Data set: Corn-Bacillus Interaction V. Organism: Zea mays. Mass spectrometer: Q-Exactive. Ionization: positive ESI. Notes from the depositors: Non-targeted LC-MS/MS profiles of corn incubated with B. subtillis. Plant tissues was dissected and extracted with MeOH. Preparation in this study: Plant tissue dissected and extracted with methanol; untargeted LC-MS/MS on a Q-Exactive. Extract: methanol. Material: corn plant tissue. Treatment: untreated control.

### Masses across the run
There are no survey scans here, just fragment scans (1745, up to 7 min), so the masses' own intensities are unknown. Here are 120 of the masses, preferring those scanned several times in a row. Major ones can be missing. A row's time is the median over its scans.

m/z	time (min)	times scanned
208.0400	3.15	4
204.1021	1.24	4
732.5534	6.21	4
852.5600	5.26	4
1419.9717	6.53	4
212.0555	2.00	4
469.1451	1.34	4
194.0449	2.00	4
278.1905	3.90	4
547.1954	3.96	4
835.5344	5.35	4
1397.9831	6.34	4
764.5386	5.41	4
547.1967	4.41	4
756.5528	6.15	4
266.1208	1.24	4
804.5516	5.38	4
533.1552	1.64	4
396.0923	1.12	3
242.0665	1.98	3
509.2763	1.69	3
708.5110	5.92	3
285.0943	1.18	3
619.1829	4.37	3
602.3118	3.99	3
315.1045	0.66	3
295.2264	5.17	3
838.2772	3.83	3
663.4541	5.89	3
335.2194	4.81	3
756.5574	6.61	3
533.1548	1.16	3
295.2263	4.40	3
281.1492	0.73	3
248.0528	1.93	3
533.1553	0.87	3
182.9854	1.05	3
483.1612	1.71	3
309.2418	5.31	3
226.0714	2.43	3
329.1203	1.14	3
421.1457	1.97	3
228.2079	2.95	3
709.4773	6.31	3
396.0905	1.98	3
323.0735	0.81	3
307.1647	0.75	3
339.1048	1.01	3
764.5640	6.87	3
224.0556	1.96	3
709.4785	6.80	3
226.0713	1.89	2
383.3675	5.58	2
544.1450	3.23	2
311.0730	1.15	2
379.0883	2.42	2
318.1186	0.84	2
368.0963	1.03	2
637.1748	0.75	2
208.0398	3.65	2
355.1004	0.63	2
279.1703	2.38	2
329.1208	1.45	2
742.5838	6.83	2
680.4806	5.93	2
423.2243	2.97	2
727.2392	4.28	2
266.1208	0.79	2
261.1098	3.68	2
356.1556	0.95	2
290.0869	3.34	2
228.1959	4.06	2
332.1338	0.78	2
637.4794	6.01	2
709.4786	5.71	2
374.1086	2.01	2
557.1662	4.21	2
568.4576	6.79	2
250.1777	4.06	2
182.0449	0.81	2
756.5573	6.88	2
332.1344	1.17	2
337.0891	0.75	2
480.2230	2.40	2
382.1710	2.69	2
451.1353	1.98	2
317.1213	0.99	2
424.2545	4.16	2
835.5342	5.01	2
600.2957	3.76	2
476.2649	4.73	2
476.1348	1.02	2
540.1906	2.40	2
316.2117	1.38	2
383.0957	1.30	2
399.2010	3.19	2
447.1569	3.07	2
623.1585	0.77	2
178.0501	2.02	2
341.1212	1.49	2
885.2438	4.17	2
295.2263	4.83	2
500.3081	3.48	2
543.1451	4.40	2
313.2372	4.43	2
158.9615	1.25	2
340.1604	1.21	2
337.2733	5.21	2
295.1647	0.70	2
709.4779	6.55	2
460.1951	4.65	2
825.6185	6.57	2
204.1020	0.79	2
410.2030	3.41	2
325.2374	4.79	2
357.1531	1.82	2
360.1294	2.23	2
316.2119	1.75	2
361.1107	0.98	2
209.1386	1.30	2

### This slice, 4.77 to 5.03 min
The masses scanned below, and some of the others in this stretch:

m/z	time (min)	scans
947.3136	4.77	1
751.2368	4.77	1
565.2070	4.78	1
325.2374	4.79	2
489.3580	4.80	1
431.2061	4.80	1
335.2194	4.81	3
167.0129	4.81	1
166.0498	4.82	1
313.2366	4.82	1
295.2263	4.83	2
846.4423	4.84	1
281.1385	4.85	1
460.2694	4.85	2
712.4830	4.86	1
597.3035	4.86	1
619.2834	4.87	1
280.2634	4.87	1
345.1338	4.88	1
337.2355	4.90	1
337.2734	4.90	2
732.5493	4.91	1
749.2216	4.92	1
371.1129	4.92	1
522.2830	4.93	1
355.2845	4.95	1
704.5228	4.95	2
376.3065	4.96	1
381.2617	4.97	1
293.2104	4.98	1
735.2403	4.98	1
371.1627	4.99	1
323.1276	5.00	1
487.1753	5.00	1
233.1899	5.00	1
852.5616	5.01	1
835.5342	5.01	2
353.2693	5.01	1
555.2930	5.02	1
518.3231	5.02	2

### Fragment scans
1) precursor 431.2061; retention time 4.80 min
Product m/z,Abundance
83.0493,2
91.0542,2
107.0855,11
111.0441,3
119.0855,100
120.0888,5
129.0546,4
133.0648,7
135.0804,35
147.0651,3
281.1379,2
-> Ion formula probably C24H31O7+. Confidence 0.58.
Peak formulas, by exact mass: 107.0855 C8H11+; 119.0855 C9H11+; 133.0648 C9H9O+; 135.0804 C9H11O+

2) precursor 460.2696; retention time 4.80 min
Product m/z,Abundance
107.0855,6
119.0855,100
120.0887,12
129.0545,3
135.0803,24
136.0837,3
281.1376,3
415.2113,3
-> By mass alone: 135.0803 C9H11O+, 119.0855 C9H11+, 107.0855 C8H11+. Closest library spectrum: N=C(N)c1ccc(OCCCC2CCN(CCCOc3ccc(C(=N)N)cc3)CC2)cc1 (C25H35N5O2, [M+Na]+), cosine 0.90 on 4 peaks; too weak to name it.

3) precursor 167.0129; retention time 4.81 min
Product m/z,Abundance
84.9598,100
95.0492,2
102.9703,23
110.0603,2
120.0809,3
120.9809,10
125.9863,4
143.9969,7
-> Likely inorganic or metal-containing ion. Confidence 0.80.

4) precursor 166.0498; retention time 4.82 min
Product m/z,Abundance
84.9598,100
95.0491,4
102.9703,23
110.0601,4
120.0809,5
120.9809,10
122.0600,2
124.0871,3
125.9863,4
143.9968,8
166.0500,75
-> Reads as calcium adduct ion (CaC2H12N3O3+). Confidence 0.59.

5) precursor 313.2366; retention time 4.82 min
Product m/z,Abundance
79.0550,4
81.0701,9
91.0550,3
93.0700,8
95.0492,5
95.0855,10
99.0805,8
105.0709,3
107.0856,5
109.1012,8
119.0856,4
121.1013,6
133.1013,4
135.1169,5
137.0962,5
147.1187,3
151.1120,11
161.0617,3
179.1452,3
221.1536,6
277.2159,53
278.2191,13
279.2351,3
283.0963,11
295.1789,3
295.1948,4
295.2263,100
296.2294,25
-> C18H33O4+; most likely C18H32O4 as [M+H]+. No structure assigned. Confidence 0.82.
Peak formulas, by exact mass: 81.0701 C6H9+; 93.0700 C7H9+; 95.0492 C6H7O+; 95.0855 C7H11+; 99.0805 C6H11O+; 107.0856 C8H11+; 109.1012 C8H13+; 121.1013 C9H13+; 133.1013 C10H13+; 135.1169 C10H15+; 137.0962 C9H13O+; 151.1120 C10H15O+; 277.2159 C18H29O2+ (loss of 2 H2O); 295.2263 C18H31O3+ (loss of H2O)

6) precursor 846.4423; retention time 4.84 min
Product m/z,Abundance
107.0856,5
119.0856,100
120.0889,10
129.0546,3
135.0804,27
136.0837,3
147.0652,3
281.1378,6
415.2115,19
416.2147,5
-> Ion formula probably C48H64NO12+. Another ion of the same compound would help confirm this. Confidence 0.70.
Peak formulas, by exact mass: 107.0856 C8H11+; 119.0856 C9H11+; 135.0804 C9H11O+; 281.1378 C15H21O5+; 415.2115 C24H31O6+

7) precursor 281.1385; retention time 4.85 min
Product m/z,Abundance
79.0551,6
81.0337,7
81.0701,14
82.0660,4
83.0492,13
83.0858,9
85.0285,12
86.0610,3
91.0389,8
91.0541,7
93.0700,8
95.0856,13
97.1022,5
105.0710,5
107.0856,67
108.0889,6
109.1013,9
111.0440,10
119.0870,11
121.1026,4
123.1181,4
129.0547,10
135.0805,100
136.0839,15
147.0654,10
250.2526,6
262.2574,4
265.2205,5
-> Ion formula C15H21O5+; adduct and structure open. Confidence 0.99.
Structure candidates for C15H22O6 [M+H-H2O]+, most likely first: Cc1ccc(C2OC(CO)C(O)C(C(O)CO)O2)cc1C, p=0.09; Cc1ccc(C2OCC(O)C(C(O)C(O)CO)O2)c(C)c1, p=0.05; other, p=0.86
Peak formulas, by exact mass: 79.0551 C6H7+; 81.0337 C5H5O+; 81.0701 C6H9+; 83.0492 C5H7O+; 83.0858 C6H11+; 85.0285 C4H5O2+; 91.0389 C3H7O3+; 91.0541 C7H7+; 93.0700 C7H9+; 95.0856 C7H11+; 97.1022 C7H13+; 107.0856 C8H11+; 109.1013 C8H13+; 111.0440 C6H7O2+; 129.0547 C6H9O3+; 135.0805 C9H11O+; 147.0654 C6H11O4+

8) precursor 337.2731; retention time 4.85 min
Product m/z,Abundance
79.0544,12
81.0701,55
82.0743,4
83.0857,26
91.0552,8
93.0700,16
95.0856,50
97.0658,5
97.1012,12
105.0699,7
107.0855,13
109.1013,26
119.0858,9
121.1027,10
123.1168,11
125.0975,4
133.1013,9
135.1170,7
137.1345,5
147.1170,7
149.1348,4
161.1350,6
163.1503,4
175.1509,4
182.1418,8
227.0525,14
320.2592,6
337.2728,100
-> Tentatively the lipid MG 18:2 (C21H38O4, [M+H-H2O]+). Confidence 0.58.
Peak formulas, by exact mass: 79.0544 C6H7+; 81.0701 C6H9+; 83.0857 C6H11+; 91.0552 C7H7+; 93.0700 C7H9+; 95.0856 C7H11+; 97.1012 C7H13+; 105.0699 C8H9+; 107.0855 C8H11+; 109.1013 C8H13+; 119.0858 C9H11+; 123.1168 C9H15+; 133.1013 C10H13+; 135.1170 C10H15+; 147.1170 C11H15+; 337.2728 precursor

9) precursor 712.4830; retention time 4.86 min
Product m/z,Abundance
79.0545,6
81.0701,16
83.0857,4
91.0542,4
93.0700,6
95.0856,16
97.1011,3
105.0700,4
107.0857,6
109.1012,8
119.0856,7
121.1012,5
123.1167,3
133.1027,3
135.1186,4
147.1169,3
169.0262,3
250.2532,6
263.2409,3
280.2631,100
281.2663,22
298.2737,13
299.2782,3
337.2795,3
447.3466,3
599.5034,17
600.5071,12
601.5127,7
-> By mass alone: 121.1012 C9H13+, 119.0856 C9H11+, 109.1012 C8H13+, 107.0857 C8H11+, 95.0856 C7H11+, 93.0700 C7H9+, 81.0701 C6H9+, 79.0545 C6H7+.

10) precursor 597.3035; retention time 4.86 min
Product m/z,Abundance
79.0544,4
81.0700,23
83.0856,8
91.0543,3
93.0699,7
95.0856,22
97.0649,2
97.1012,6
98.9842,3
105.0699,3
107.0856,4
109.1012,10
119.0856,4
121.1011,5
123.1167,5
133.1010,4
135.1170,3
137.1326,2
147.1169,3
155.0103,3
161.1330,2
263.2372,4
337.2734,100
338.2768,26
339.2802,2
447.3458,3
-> Tentatively the lipid LPI 18:2 (C27H49O12P, [M+H]+). Confidence 0.65.
Peak formulas, by exact mass: 79.0544 C6H7+; 81.0700 C6H9+; 83.0856 C6H11+; 93.0699 C7H9+; 95.0856 C7H11+; 97.1012 C7H13+; 107.0856 C8H11+; 109.1012 C8H13+; 119.0856 C9H11+; 121.1011 C9H13+; 123.1167 C9H15+; 133.1010 C10H13+; 337.2734 C21H37O3+

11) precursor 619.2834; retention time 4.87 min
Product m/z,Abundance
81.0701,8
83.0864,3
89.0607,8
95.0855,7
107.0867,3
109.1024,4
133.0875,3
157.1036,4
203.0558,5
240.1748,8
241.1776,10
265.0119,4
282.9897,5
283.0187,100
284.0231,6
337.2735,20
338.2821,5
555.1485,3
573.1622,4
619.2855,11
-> Elutes with scan 10, and the two masses fit one molecule, C27H49O12P, as [M+H]+ there and [M+Na]+ here. Likely the lipid LPI 18:2 (C27H49O12P, [M+Na]+). Confidence 0.90.
Peak formulas, by exact mass: 81.0701 C6H9+; 89.0607 C4H9O2+; 95.0855 C7H11+; 203.0558 C8H11O6+; 241.1776 C12H26NaO3+; 283.0187 C6H13NaO9P+; 337.2735 C21H37O3+; 619.2855 precursor

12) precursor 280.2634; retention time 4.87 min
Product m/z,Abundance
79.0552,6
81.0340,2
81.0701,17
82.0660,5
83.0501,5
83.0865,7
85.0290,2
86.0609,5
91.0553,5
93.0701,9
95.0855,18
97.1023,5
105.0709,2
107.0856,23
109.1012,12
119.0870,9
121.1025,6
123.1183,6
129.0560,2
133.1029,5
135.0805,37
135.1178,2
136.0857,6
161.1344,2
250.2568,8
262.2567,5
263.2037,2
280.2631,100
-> Tentatively the lipid FA 18:2 amide (C18H33NO, [M+H]+). This scan alone may not settle the call. Confidence 0.62.
Peak formulas, by exact mass: 79.0552 C6H7+; 81.0340 C5H5O+; 81.0701 C6H9+; 82.0660 C5H8N+; 83.0501 C5H7O+; 83.0865 C6H11+; 86.0609 C4H8NO+; 91.0553 C7H7+; 93.0701 C7H9+; 95.0855 C7H11+; 105.0709 C8H9+; 107.0856 C8H11+; 109.1012 C8H13+; 135.0805 C9H11O+; 135.1178 C10H15+; 280.2631 precursor

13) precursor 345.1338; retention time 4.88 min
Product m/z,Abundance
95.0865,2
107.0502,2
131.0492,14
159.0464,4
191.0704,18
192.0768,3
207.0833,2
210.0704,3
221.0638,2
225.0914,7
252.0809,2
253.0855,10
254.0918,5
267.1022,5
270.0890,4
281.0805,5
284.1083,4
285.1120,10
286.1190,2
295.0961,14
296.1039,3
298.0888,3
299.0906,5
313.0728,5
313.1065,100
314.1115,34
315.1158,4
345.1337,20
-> Ion formula C19H21O6+; adduct and structure open. Confidence 0.99.
Peak formulas, by exact mass: 131.0492 C9H7O+; 191.0704 C11H11O3+; 225.0914 C15H13O2+; 253.0855 C16H13O3+ (loss of C3H8O3); 267.1022 C17H15O3+ (loss of C2H6O3); 281.0805 C17H13O4+; 285.1120 C17H17O4+ (loss of C2H4O2); 295.0961 C18H15O4+; 299.0906 C17H15O5+ (loss of C2H6O); 313.1065 C18H17O5+ (loss of CH4O); 345.1337 precursor

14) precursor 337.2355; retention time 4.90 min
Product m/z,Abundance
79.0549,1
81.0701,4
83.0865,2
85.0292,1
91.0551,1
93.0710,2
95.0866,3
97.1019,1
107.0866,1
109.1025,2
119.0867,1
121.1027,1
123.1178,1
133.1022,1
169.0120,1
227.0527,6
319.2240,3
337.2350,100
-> C18H34NaO4+; most likely C18H34O4 as [M+Na]+. No structure assigned.

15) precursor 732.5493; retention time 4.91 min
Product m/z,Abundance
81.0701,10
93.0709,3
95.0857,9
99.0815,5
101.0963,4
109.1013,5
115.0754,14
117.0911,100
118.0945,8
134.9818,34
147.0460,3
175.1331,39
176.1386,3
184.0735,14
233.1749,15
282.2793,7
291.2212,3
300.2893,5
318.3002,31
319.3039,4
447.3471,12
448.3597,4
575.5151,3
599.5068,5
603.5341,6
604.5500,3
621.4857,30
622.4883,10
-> By mass alone: 117.0911 C6H13O2+, 115.0754 C6H11O2+, 109.1013 C8H13+, 95.0857 C7H11+, 81.0701 C6H9+.

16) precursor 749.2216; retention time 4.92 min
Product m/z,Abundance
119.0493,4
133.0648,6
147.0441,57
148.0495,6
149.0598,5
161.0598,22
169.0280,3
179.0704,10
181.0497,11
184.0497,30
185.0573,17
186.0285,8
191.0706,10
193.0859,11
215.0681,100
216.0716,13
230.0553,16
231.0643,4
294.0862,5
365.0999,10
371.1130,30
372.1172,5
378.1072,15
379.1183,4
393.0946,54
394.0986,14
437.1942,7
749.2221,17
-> C40H38NaO13+; most likely C40H38O13 as [M+Na]+. No structure assigned. Confidence 0.81.
Peak formulas, by exact mass: 119.0493 C8H7O+; 133.0648 C9H9O+; 147.0441 C9H7O2+; 149.0598 C9H9O2+; 161.0598 C10H9O2+; 179.0704 C10H11O3+; 181.0497 C9H9O4+; 184.0497 C10H9NaO2+•; 185.0573 C10H10NaO2+; 191.0706 C11H11O3+; 193.0859 C11H13O3+; 215.0681 C11H12NaO3+; 230.0553 C11H11NaO4+•; 231.0643 C13H11O4+; 365.0999 C19H18NaO6+; 371.1130 C20H19O7+; 378.1072 C20H19NaO6+•; 393.0946 C20H18NaO7+; 749.2221 precursor

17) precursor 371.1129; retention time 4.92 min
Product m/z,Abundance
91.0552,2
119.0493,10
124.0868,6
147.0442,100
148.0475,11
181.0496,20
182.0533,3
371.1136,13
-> C20H19O7+; most likely C20H18O7 as [M+H]+. No structure assigned. Confidence 0.75.
Structure candidates for C20H18O7 [M+H]+, most likely first: COc1cc(C=CC(=O)OC(=O)C=Cc2ccc(O)cc2)cc(OC)c1O, p=0.11; COc1cc(C=CC(=O)Oc2ccc(C=CC(=O)O)cc2)cc(OC)c1O (in silico), p=0.05; COc1cc(C=CC(=O)O)cc(OC)c1OC(=O)C=Cc1ccc(O)cc1 (in silico), p=0.03; other, p=0.81
Peak formulas, by exact mass: 119.0493 C8H7O+; 147.0442 C9H7O2+; 181.0496 C9H9O4+; 371.1136 precursor

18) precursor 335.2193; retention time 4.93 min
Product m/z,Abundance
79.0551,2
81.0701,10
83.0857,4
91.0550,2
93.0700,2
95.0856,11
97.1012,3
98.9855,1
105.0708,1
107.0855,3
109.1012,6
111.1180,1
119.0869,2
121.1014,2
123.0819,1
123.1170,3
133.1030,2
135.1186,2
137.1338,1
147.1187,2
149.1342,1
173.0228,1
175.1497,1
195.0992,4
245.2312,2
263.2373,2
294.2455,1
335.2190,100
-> Elutes with scan 5, and together they fit one molecule, C18H32O4, as [M+H]+ there and [M+Na]+ here. The ion is then C18H32NaO4+.
Peak formulas, by exact mass: 79.0551 C6H7+; 81.0701 C6H9+; 83.0857 C6H11+; 91.0550 C7H7+; 93.0700 C7H9+; 95.0856 C7H11+; 97.1012 C7H13+; 105.0708 C8H9+; 107.0855 C8H11+; 109.1012 C8H13+; 121.1014 C9H13+; 123.1170 C9H15+; 195.0992 C9H16NaO3+; 335.2190 precursor

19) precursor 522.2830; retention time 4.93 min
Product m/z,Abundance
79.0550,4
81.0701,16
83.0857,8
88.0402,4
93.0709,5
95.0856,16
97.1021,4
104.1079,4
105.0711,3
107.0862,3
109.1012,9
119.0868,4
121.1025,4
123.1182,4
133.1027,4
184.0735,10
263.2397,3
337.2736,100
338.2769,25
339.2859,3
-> Ion formula C24H45NO9P+; adduct and structure open. Confidence 0.99.
Peak formulas, by exact mass: 79.0550 C6H7+; 81.0701 C6H9+; 83.0857 C6H11+; 88.0402 C3H6NO2+; 93.0709 C7H9+; 95.0856 C7H11+; 104.1079 C5H14NO+; 109.1012 C8H13+; 184.0735 C5H15NO4P+; 337.2736 C21H37O3+

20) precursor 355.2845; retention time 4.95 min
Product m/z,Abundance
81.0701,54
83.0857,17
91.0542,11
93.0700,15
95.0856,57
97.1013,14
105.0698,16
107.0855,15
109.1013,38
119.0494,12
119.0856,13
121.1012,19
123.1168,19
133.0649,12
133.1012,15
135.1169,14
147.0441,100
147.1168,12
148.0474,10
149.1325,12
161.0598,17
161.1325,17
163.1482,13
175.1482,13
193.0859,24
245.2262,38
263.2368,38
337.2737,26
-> Appears at about the same time as scan 8, and together they fit one molecule, C21H38O4, as [M+H-H2O]+ there and [M+H]+ here. That would make the ion C21H39O4+.
Peak formulas, by exact mass: 81.0701 C6H9+; 83.0857 C6H11+; 91.0542 C7H7+; 93.0700 C7H9+; 95.0856 C7H11+; 97.1013 C7H13+; 105.0698 C8H9+; 107.0855 C8H11+; 109.1013 C8H13+; 119.0494 C8H7O+; 119.0856 C9H11+; 121.1012 C9H13+; 123.1168 C9H15+; 133.0649 C9H9O+; 133.1012 C10H13+; 135.1169 C10H15+; 147.1168 C11H15+; 149.1325 C11H17+; 161.1325 C12H17+; 163.1482 C12H19+; 175.1482 C13H19+; 245.2262 C18H29+; 263.2368 C18H31O+ (loss of C3H8O3); 337.2737 C21H37O3+ (loss of H2O)

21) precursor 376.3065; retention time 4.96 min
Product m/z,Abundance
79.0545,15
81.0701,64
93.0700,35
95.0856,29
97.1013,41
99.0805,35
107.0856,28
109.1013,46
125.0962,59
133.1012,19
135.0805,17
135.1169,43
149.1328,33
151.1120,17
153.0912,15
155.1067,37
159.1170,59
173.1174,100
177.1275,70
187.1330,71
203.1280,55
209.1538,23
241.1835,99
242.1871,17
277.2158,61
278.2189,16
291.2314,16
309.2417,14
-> C20H42NO5+; most likely C20H38O5 as [M+NH4]+. No structure assigned. Confidence 0.96. Class: Fatty Acyls.
Peak formulas, by exact mass: 79.0545 C6H7+; 81.0701 C6H9+; 93.0700 C7H9+; 95.0856 C7H11+; 97.1013 C7H13+; 99.0805 C6H11O+; 107.0856 C8H11+; 109.1013 C8H13+; 125.0962 C8H13O+; 133.1012 C10H13+; 135.0805 C9H11O+; 135.1169 C10H15+; 149.1328 C11H17+; 151.1120 C10H15O+; 153.0912 C9H13O2+; 155.1067 C9H15O2+; 159.1170 C12H15+; 173.1174 C9H17O3+; 177.1275 C12H17O+; 187.1330 C10H19O3+; 203.1280 C10H19O4+; 277.2158 C18H29O2+; 291.2314 C19H31O2+; 309.2417 C19H33O3+

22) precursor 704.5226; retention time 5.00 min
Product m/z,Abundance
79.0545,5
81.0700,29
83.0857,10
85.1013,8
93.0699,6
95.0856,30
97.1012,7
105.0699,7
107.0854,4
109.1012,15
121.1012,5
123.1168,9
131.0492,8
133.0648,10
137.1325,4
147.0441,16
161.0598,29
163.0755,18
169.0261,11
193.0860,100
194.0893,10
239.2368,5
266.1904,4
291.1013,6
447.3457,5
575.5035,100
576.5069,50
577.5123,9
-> C38H75NO8P+; most likely C38H71O8P as [M+NH4]+. No structure assigned. Confidence 0.84.
Peak formulas, by exact mass: 79.0545 C6H7+; 81.0700 C6H9+; 83.0857 C6H11+; 85.1013 C6H13+; 93.0699 C7H9+; 95.0856 C7H11+; 97.1012 C7H13+; 105.0699 C8H9+; 107.0854 C8H11+; 109.1012 C8H13+; 121.1012 C9H13+; 123.1168 C9H15+; 131.0492 C9H7O+; 133.0648 C9H9O+; 137.1325 C10H17+; 147.0441 C9H7O2+; 161.0598 C10H9O2+; 163.0755 C10H11O2+; 169.0261 C4H10O5P+; 193.0860 C11H13O3+; 239.2368 C16H31O+; 266.1904 C19H24N+; 575.5035 C37H67O4+

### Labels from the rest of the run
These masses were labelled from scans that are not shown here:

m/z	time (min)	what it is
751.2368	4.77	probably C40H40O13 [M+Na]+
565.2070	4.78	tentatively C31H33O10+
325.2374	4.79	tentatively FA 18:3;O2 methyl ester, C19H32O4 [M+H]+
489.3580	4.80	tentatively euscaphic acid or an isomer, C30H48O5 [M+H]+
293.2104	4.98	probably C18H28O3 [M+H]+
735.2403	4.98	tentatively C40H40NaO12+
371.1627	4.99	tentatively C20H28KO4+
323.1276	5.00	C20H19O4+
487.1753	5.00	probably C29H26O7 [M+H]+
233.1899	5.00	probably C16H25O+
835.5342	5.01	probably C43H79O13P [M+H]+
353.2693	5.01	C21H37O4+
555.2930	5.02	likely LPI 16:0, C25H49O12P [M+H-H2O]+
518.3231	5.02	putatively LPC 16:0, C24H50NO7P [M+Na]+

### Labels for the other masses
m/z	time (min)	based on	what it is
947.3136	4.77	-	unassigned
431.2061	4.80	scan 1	tentatively C24H31O7+
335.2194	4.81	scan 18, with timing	probably [M+Na]+ of the molecule that gives 313.2366 (C18H32O4)
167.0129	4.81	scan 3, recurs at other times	probably an inorganic or metal-containing ion (perhaps background, or a peak's tail)
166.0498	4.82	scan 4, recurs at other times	probably a calcium adduct ion (perhaps background, or a peak's tail)
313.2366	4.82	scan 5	probably C18H32O4 [M+H]+
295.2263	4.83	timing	probably [M+H-H2O]+ of the molecule that gives 313.2366 (C18H32O4)
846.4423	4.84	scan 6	tentatively C48H64NO12+
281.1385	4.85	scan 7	C15H21O5+
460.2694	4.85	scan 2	unassigned
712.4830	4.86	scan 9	unassigned
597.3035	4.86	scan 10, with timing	probably [M+H]+ of the molecule that gives 619.2834 (likely LPI 18:2)
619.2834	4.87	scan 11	likely LPI 18:2, C27H49O12P [M+Na]+
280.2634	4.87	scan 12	tentatively FA 18:2 amide, C18H33NO [M+H]+
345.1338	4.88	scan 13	C19H21O6+
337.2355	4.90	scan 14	probably C18H34O4 [M+Na]+
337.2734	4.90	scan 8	tentatively MG 18:2, C21H38O4 [M+H-H2O]+
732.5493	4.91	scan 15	unassigned
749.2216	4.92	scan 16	probably C40H38O13 [M+Na]+
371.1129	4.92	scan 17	probably C20H18O7 [M+H]+
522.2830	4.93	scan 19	C24H45NO9P+
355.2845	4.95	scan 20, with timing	probably [M+H]+ of the molecule that gives 337.2734 (tentatively MG 18:2)
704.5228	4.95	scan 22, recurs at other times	probably C38H71O8P [M+NH4]+ (perhaps background, or a peak's tail)
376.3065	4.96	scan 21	probably C20H38O5 [M+NH4]+
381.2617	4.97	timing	probably [M+Na]+ of the molecule that gives 376.3065 (C20H38O5)
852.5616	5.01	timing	probably [M+NH4]+ of the molecule that gives 835.5342 (C43H79O13P)

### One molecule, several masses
- At 4.82 min, 3 masses probably come from one molecule, C18H32O4: 313.2366 [M+H]+, 335.2194 [M+Na]+ and 295.2263 [M+H-H2O]+.
- At 4.87 min, 2 masses probably come from one molecule, likely LPI 18:2 (C27H49O12P): 619.2834 [M+Na]+ and 597.3035 [M+H]+.
- At 4.90 min, 2 masses probably come from one molecule, tentatively MG 18:2 (C21H38O4): 337.2734 [M+H-H2O]+ and 355.2845 [M+H]+.
- At 4.96 min, 2 masses probably come from one molecule, C20H38O5: 376.3065 [M+NH4]+ and 381.2617 [M+Na]+.
- At 5.01 min, 2 masses probably come from one molecule, C43H79O13P: 835.5342 [M+H]+ and 852.5616 [M+NH4]+.